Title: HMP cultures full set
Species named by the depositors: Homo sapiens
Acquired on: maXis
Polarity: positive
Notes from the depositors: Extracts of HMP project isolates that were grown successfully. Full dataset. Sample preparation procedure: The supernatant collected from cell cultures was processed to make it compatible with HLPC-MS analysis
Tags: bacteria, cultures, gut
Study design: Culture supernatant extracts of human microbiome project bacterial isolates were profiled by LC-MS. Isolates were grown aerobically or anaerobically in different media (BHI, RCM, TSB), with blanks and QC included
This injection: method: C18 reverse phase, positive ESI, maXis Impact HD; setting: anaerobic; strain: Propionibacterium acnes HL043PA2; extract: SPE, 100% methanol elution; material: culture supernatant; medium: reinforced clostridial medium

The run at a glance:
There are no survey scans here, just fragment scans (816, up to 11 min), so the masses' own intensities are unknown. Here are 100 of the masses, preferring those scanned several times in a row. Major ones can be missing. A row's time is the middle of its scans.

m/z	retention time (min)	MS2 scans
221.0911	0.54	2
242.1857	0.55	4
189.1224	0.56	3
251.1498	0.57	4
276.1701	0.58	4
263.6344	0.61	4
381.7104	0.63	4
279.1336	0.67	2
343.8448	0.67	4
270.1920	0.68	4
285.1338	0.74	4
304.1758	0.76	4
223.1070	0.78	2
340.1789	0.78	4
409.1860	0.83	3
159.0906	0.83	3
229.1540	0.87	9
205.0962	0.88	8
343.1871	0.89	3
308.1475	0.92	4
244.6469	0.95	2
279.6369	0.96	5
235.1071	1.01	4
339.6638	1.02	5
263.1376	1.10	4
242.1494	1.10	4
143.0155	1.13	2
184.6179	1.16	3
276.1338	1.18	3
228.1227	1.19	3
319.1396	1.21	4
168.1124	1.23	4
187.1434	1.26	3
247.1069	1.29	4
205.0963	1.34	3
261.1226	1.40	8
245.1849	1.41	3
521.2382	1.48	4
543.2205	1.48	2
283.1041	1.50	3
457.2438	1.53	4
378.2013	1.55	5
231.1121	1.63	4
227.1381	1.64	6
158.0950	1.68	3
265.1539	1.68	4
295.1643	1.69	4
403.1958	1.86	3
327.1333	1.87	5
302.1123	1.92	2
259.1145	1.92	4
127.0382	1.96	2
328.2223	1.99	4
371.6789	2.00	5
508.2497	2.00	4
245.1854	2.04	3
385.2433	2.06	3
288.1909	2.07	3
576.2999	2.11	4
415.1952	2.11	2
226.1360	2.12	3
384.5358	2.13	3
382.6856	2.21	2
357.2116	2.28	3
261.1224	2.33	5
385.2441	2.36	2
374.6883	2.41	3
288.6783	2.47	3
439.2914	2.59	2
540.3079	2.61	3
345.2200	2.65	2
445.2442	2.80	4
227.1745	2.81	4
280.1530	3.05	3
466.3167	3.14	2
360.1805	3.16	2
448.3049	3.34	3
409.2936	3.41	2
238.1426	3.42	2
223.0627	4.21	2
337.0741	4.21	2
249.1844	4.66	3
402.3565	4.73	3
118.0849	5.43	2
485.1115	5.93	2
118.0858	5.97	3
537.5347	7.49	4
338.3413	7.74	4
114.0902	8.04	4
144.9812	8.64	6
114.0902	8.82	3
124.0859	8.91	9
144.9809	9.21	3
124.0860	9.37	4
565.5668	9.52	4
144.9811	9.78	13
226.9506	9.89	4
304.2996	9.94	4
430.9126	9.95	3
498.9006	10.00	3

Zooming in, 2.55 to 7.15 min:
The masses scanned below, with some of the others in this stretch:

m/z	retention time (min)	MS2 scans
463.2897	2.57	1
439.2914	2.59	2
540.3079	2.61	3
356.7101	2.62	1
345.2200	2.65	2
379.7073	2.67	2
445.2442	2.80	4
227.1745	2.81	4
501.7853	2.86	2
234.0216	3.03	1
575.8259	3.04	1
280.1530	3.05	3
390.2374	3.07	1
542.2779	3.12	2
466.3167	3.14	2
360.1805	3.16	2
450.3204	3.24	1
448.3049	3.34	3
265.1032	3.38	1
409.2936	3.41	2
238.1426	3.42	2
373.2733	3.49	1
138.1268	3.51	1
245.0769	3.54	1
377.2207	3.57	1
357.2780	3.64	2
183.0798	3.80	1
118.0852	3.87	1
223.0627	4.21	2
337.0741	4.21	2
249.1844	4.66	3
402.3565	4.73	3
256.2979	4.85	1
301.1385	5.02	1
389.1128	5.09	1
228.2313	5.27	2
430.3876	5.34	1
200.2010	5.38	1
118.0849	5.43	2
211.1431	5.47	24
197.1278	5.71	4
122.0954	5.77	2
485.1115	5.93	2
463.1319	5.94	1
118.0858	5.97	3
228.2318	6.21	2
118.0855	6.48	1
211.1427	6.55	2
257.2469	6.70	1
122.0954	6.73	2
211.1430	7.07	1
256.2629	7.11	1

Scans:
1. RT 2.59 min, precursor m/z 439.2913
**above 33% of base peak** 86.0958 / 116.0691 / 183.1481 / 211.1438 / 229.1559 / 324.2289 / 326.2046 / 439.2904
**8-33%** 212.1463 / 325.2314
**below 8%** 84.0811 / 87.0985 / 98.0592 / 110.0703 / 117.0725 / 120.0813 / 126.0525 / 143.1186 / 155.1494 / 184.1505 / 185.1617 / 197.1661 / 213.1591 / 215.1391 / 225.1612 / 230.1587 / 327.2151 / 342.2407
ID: Ion C22H39N4O5+, likely [M+H]+ of C22H38N4O5; structure open. Likely class: Polypeptides.
Assigned peaks:
86.0958 C5H12N+
98.0592 C5H8NO+
110.0703 C5H8N3+
143.1186 C7H15N2O+
183.1481 C10H19N2O+
211.1438 C11H19N2O2+
229.1559 C14H19N3+•
326.2046 C16H28N3O4+
439.2904 C22H39N4O5+ (precursor)
Ranked candidates for C22H38N4O5 [M+H]+:
CC(C)CC(N)C(=O)N1CCCC1C(=O)NC(CC(C)C)C(=O)N1CCCC1C(=O)O (in silico): 0.07
CCC(C)C(N)C(=O)N1CCCC1C(=O)NC(CC(C)C)C(=O)N1CCCC1C(=O)O (in silico): 0.04
CCC(C)C(NC(=O)C1CCCN1C(=O)C(N)CC(C)C)C(=O)N1CCCC1C(=O)O (in silico): 0.03
something else: 0.86

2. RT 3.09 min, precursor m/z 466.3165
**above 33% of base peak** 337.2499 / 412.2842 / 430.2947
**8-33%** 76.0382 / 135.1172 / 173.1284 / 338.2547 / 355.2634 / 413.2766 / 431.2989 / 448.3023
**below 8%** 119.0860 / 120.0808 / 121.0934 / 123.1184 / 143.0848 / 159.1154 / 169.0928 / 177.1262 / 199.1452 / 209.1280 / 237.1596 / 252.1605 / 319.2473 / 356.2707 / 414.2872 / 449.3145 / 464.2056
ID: Tentative: glycohyocholic acid (C26H43NO6, [M+H]+), CC(CCC(=O)NCC(=O)O)C1CCC2C3C(O)C(O)C4CC(O)CCC4(C)C3CCC12C, or a close isomer. (Lipids and lipid-like molecules / Steroids and steroid derivatives).
Assigned peaks:
76.0382 C2H6NO2+
319.2473 C17H35O5+
337.2499 C24H33O+
355.2634 C24H35O2+
412.2842 C26H38NO3+ loss of 3 H2O
430.2947 C26H40NO4+ loss of 2 H2O
448.3023 C26H42NO5+ loss of H2O

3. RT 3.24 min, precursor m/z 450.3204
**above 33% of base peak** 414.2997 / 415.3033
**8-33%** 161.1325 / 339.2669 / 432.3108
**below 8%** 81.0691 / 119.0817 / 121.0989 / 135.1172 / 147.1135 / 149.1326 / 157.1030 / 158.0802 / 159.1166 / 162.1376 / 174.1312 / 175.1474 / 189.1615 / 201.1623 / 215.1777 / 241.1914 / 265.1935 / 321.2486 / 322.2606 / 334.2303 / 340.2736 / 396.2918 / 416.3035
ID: [M+H]+ of C26H43NO5: Glycoursodeoxycholic acid, CC(CCC(=O)NCC(=O)O)C1CCC2C3C(O)CC4CC(O)CCC4(C)C3CCC12C, or an isomer much like it. Likely class: Steroids and steroid derivatives.
Assigned peaks:
81.0691 C6H9+
135.1172 C10H15+
158.0802 C7H12NO3+
161.1325 C12H17+
175.1474 C13H19+
215.1777 C16H23+
339.2669 C24H35O+
414.2997 C26H40NO3+ loss of 2 H2O
432.3108 C26H42NO4+ loss of H2O

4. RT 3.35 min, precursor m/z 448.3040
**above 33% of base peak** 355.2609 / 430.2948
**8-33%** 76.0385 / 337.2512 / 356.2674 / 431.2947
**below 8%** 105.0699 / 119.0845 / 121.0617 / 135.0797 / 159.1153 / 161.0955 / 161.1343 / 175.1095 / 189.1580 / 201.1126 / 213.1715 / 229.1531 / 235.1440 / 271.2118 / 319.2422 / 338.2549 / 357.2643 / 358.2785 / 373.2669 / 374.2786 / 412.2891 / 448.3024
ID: Ion C26H42NO5+, likely [M+H]+ of C26H41NO5; structure open.
Assigned peaks:
76.0385 C2H6NO2+
119.0845 C9H11+
159.1153 C12H15+
161.0955 C11H13O+
319.2422 C24H31+
337.2512 C24H33O+
355.2609 C24H35O2+ loss of C2H7NO3
356.2674 C24H36O2+•
430.2948 C26H40NO4+ loss of H2O
448.3024 C26H42NO5+ (precursor)
Ranked candidates for C26H41NO5 [M+H]+:
7-oxo-glycolithocholate, CC(CCC(=O)NCC(=O)O)C1CCC2C3C(=O)CC4CC(O)CCC4(C)C3CCC12C: 0.13
CC(CCC(=O)NCC(=O)O)C1CCC2C3CC(=O)C4CC(O)CCC4(C)C3CCC12C (in silico): 0.04
something else: 0.83

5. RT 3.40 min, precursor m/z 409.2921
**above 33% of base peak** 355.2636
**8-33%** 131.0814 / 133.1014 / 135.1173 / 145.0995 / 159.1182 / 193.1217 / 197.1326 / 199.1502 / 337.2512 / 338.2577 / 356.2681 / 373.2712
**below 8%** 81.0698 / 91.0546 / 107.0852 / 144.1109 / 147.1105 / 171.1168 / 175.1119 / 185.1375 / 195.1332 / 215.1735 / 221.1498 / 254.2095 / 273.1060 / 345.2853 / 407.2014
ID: Tentative composition C24H41O5+.
Assigned peaks:
81.0698 C6H9+
91.0546 C7H7+
107.0852 C8H11+
133.1014 C10H13+
135.1173 C10H15+
145.0995 C11H13+
171.1168 C13H15+
175.1119 C12H15O+
193.1217 C12H17O2+
197.1326 C15H17+
337.2512 C24H33O+
355.2636 C24H35O2+ loss of 3 H2O
373.2712 C24H37O3+ loss of 2 H2O
Ranked candidates for C24H40O5 [M+H]+:
Muricholic acid, CC(CCC(=O)O)C1CCC2C3C(O)C(O)C4CC(O)CCC4(C)C3CCC12C: 0.07
1,3,12-Trihydroxycholan-24-oic acid, CC(CCC(=O)O)C1CCC2C3CCC4CC(O)CC(O)C4(C)C3CC(O)C12C: 0.05
1beta,3alpha,7alpha-Trihydroxy-5beta-cholan-24-oic Acid, CC(CCC(=O)O)C1CCC2C3C(O)CC4CC(O)CC(O)C4(C)C3CCC12C: 0.04
something else: 0.84

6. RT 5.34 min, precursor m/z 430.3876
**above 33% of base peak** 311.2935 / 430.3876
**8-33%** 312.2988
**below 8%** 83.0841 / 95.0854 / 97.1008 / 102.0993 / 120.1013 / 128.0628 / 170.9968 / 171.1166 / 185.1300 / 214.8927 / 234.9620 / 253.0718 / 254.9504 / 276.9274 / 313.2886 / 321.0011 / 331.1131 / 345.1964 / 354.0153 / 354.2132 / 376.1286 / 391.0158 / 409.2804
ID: Tentative composition C25H52NO4+.
Assigned peaks:
83.0841 C6H11+
95.0854 C7H11+
311.2935 C20H39O2+
313.2886 C23H37+
430.3876 C25H52NO4+ (precursor)

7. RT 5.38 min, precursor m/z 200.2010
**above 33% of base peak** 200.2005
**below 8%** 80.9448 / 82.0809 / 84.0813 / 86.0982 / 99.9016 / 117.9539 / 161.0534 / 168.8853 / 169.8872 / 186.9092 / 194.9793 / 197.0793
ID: Ion formula C12H26NO+; adduct and structure open. A better scan would help confirm this.

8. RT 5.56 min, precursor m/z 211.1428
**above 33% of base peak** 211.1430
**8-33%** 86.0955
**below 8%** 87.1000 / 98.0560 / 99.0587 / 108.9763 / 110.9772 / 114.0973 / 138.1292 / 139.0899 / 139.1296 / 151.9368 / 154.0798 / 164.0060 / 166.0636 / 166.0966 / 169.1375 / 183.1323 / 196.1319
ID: Ion formula C11H19N2O2+; adduct and structure open. A better scan would help confirm this.

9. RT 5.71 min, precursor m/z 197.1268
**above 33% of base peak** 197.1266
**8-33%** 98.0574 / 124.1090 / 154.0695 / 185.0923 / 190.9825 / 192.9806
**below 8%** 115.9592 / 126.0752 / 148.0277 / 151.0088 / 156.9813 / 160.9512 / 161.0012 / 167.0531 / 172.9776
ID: Tentative composition C10H17N2O2+. A better scan would help confirm this.

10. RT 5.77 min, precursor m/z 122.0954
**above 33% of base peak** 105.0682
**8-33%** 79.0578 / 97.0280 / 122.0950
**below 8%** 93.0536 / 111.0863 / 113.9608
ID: Tentative composition C8H12N+. A better scan would help confirm this.

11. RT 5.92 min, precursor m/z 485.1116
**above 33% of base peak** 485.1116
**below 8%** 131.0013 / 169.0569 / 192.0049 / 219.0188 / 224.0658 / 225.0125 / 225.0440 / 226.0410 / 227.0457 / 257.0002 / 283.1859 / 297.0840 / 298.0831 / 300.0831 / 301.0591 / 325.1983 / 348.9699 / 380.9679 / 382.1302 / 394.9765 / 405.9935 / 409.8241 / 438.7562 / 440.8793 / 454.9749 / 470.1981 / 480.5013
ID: Tentative composition C23H21F3N2NaO3S+. Another ion of the same compound would help confirm this.

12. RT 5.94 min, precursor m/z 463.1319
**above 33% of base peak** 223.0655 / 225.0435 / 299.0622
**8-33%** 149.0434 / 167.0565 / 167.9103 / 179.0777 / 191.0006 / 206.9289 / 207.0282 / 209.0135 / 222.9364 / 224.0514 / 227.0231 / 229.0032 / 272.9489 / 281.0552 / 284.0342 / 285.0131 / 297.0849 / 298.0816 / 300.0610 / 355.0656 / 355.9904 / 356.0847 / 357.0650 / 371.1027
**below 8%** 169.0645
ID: Likely siloxane background ion.

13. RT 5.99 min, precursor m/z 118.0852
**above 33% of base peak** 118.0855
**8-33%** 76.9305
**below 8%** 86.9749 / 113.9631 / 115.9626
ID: Tentative composition C5H12NO2+. A better scan would help confirm this.

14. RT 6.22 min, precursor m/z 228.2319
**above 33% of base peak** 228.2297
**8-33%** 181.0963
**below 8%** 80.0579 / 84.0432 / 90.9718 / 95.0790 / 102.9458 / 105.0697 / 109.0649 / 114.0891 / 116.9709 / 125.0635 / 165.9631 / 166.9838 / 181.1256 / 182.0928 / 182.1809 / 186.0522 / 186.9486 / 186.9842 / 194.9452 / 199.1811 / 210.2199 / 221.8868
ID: Tentative composition C14H30NO+. A better scan would help confirm this.

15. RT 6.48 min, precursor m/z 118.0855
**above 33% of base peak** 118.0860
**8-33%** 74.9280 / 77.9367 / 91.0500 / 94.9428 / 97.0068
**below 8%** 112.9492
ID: Ion formula C5H12NO2+; adduct and structure open. A better scan would help confirm this.

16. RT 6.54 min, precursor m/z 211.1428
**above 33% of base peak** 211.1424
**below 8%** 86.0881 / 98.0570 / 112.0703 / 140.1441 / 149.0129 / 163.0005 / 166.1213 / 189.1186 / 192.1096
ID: Tentative composition C11H19N2O2+. A better scan would help confirm this.

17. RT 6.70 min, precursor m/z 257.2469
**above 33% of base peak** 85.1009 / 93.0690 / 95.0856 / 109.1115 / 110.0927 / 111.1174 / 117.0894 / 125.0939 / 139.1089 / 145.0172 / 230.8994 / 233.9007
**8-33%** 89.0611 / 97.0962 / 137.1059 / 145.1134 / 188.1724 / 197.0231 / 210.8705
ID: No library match. No confident formula. Fragments with one fitting formula: 111.1174 C8H15+, 85.1009 C6H13+.

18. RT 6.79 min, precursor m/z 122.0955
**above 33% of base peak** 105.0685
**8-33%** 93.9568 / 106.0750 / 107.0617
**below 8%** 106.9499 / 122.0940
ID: Tentative composition C8H12N+.
Assigned peaks:
105.0685 C8H9+ loss of NH3

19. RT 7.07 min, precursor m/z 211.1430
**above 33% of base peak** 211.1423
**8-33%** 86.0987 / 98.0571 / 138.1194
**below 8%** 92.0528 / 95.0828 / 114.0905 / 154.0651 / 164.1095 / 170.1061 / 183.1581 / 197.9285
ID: Ion formula C11H19N2O2+; adduct and structure open. A better scan would help confirm this.

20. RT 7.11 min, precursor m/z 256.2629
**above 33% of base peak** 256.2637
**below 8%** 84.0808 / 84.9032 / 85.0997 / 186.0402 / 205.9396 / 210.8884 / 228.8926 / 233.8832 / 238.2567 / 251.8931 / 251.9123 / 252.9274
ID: Tentative composition C16H34NO+.

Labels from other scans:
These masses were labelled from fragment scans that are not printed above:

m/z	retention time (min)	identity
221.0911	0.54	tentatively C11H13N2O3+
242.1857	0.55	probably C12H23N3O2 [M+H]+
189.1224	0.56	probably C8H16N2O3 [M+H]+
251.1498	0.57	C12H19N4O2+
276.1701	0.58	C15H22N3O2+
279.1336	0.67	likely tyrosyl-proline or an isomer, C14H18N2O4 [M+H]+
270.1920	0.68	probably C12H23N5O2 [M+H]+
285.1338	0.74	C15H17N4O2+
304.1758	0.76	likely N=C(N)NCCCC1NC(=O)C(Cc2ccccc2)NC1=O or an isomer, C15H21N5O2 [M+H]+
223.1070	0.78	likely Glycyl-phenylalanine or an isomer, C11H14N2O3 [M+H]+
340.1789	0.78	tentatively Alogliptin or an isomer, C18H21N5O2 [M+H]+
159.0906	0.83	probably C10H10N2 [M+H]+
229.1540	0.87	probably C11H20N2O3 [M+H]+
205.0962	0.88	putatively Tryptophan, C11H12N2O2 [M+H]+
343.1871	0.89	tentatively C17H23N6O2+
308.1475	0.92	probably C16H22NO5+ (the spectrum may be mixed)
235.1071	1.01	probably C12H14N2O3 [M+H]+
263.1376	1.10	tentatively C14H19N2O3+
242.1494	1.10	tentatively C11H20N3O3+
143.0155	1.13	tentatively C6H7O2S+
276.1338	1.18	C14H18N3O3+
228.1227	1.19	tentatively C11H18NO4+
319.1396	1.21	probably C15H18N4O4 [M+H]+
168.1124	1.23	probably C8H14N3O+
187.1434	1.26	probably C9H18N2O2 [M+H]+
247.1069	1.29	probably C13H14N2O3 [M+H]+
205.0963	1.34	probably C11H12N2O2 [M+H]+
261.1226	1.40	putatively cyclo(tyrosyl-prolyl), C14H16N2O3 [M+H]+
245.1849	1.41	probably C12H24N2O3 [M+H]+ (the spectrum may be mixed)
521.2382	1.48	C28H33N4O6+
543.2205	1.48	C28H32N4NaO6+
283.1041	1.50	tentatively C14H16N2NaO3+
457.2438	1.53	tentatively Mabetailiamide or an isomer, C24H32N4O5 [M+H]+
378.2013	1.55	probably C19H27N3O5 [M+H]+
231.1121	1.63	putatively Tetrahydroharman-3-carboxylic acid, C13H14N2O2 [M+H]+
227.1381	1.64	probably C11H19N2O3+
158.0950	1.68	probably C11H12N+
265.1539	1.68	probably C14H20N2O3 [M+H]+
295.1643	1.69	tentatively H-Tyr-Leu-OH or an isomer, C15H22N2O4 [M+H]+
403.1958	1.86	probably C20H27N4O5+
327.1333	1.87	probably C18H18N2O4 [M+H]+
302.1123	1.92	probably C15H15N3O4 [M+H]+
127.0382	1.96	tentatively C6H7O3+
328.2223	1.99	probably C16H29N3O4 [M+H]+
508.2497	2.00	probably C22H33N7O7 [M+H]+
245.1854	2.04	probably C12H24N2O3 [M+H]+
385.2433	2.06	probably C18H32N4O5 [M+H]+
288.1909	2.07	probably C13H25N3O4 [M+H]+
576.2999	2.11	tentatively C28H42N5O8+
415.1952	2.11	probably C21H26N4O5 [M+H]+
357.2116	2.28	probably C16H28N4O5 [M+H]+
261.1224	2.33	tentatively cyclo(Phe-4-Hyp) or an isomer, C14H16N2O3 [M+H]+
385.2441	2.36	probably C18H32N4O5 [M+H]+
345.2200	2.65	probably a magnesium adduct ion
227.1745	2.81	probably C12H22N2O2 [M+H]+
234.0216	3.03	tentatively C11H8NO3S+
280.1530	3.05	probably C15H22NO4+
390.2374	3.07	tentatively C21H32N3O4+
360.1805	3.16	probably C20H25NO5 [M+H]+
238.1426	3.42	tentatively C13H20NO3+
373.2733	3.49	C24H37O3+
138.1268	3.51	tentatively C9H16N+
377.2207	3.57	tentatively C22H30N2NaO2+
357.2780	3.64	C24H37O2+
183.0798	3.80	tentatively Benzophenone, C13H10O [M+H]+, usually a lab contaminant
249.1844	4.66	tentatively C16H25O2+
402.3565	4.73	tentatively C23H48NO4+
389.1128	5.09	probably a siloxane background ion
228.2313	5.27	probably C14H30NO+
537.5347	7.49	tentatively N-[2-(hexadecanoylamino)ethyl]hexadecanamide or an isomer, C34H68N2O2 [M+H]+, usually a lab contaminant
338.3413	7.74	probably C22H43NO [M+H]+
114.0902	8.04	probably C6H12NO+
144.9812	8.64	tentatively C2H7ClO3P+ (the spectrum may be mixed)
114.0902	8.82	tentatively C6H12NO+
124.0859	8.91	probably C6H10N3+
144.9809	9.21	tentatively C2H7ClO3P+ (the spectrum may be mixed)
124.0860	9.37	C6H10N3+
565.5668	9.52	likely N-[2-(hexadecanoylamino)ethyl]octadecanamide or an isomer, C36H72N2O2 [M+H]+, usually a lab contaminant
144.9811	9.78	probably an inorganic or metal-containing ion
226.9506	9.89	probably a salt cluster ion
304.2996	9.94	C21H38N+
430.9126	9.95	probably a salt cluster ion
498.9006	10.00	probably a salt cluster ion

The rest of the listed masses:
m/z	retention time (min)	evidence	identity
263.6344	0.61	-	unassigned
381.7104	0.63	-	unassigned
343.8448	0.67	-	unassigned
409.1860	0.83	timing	probably [2M+H]+ of the molecule that gives 205.0962 (putatively Tryptophan)
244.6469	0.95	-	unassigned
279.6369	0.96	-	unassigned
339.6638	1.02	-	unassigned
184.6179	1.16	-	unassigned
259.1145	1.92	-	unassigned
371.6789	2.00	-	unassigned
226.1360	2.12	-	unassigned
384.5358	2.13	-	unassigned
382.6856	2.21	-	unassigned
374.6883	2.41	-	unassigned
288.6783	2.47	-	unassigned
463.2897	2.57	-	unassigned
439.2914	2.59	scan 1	probably C22H38N4O5 [M+H]+
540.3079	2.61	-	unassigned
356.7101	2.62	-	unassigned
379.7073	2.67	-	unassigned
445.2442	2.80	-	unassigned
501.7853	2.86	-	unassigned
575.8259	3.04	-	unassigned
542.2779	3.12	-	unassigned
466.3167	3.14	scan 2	tentatively glycohyocholic acid or an isomer, C26H43NO6 [M+H]+
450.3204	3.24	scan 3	Glycoursodeoxycholic acid or an isomer, C26H43NO5 [M+H]+
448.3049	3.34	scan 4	probably C26H41NO5 [M+H]+
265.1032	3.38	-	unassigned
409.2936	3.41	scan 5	tentatively C24H41O5+
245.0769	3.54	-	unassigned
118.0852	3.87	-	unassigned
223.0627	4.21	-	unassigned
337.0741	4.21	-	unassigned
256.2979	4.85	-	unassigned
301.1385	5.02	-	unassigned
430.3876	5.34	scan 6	tentatively C25H52NO4+
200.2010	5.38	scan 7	probably C12H26NO+
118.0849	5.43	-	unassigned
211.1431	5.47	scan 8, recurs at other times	probably C11H19N2O2+ (perhaps background, or a peak's tail)
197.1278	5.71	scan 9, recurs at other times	tentatively C10H17N2O2+ (perhaps background, or a peak's tail)
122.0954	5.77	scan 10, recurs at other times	tentatively C8H12N+ (perhaps background, or a peak's tail)
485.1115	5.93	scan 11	tentatively C23H21F3N2NaO3S+
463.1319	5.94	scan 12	probably a siloxane background ion
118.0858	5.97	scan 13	tentatively C5H12NO2+
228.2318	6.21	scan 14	tentatively C14H30NO+
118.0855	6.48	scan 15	probably C5H12NO2+
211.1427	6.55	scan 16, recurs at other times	tentatively C11H19N2O2+ (perhaps background, or a peak's tail)
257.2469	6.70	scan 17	unassigned
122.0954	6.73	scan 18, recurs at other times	tentatively C8H12N+ (perhaps background, or a peak's tail)
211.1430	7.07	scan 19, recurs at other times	probably C11H19N2O2+ (perhaps background, or a peak's tail)
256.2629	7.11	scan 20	tentatively C16H34NO+

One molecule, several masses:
- At 0.88 min, 2 masses probably come from one molecule, putatively Tryptophan (C11H12N2O2): 205.0962 [M+H]+ and 409.1860 [2M+H]+.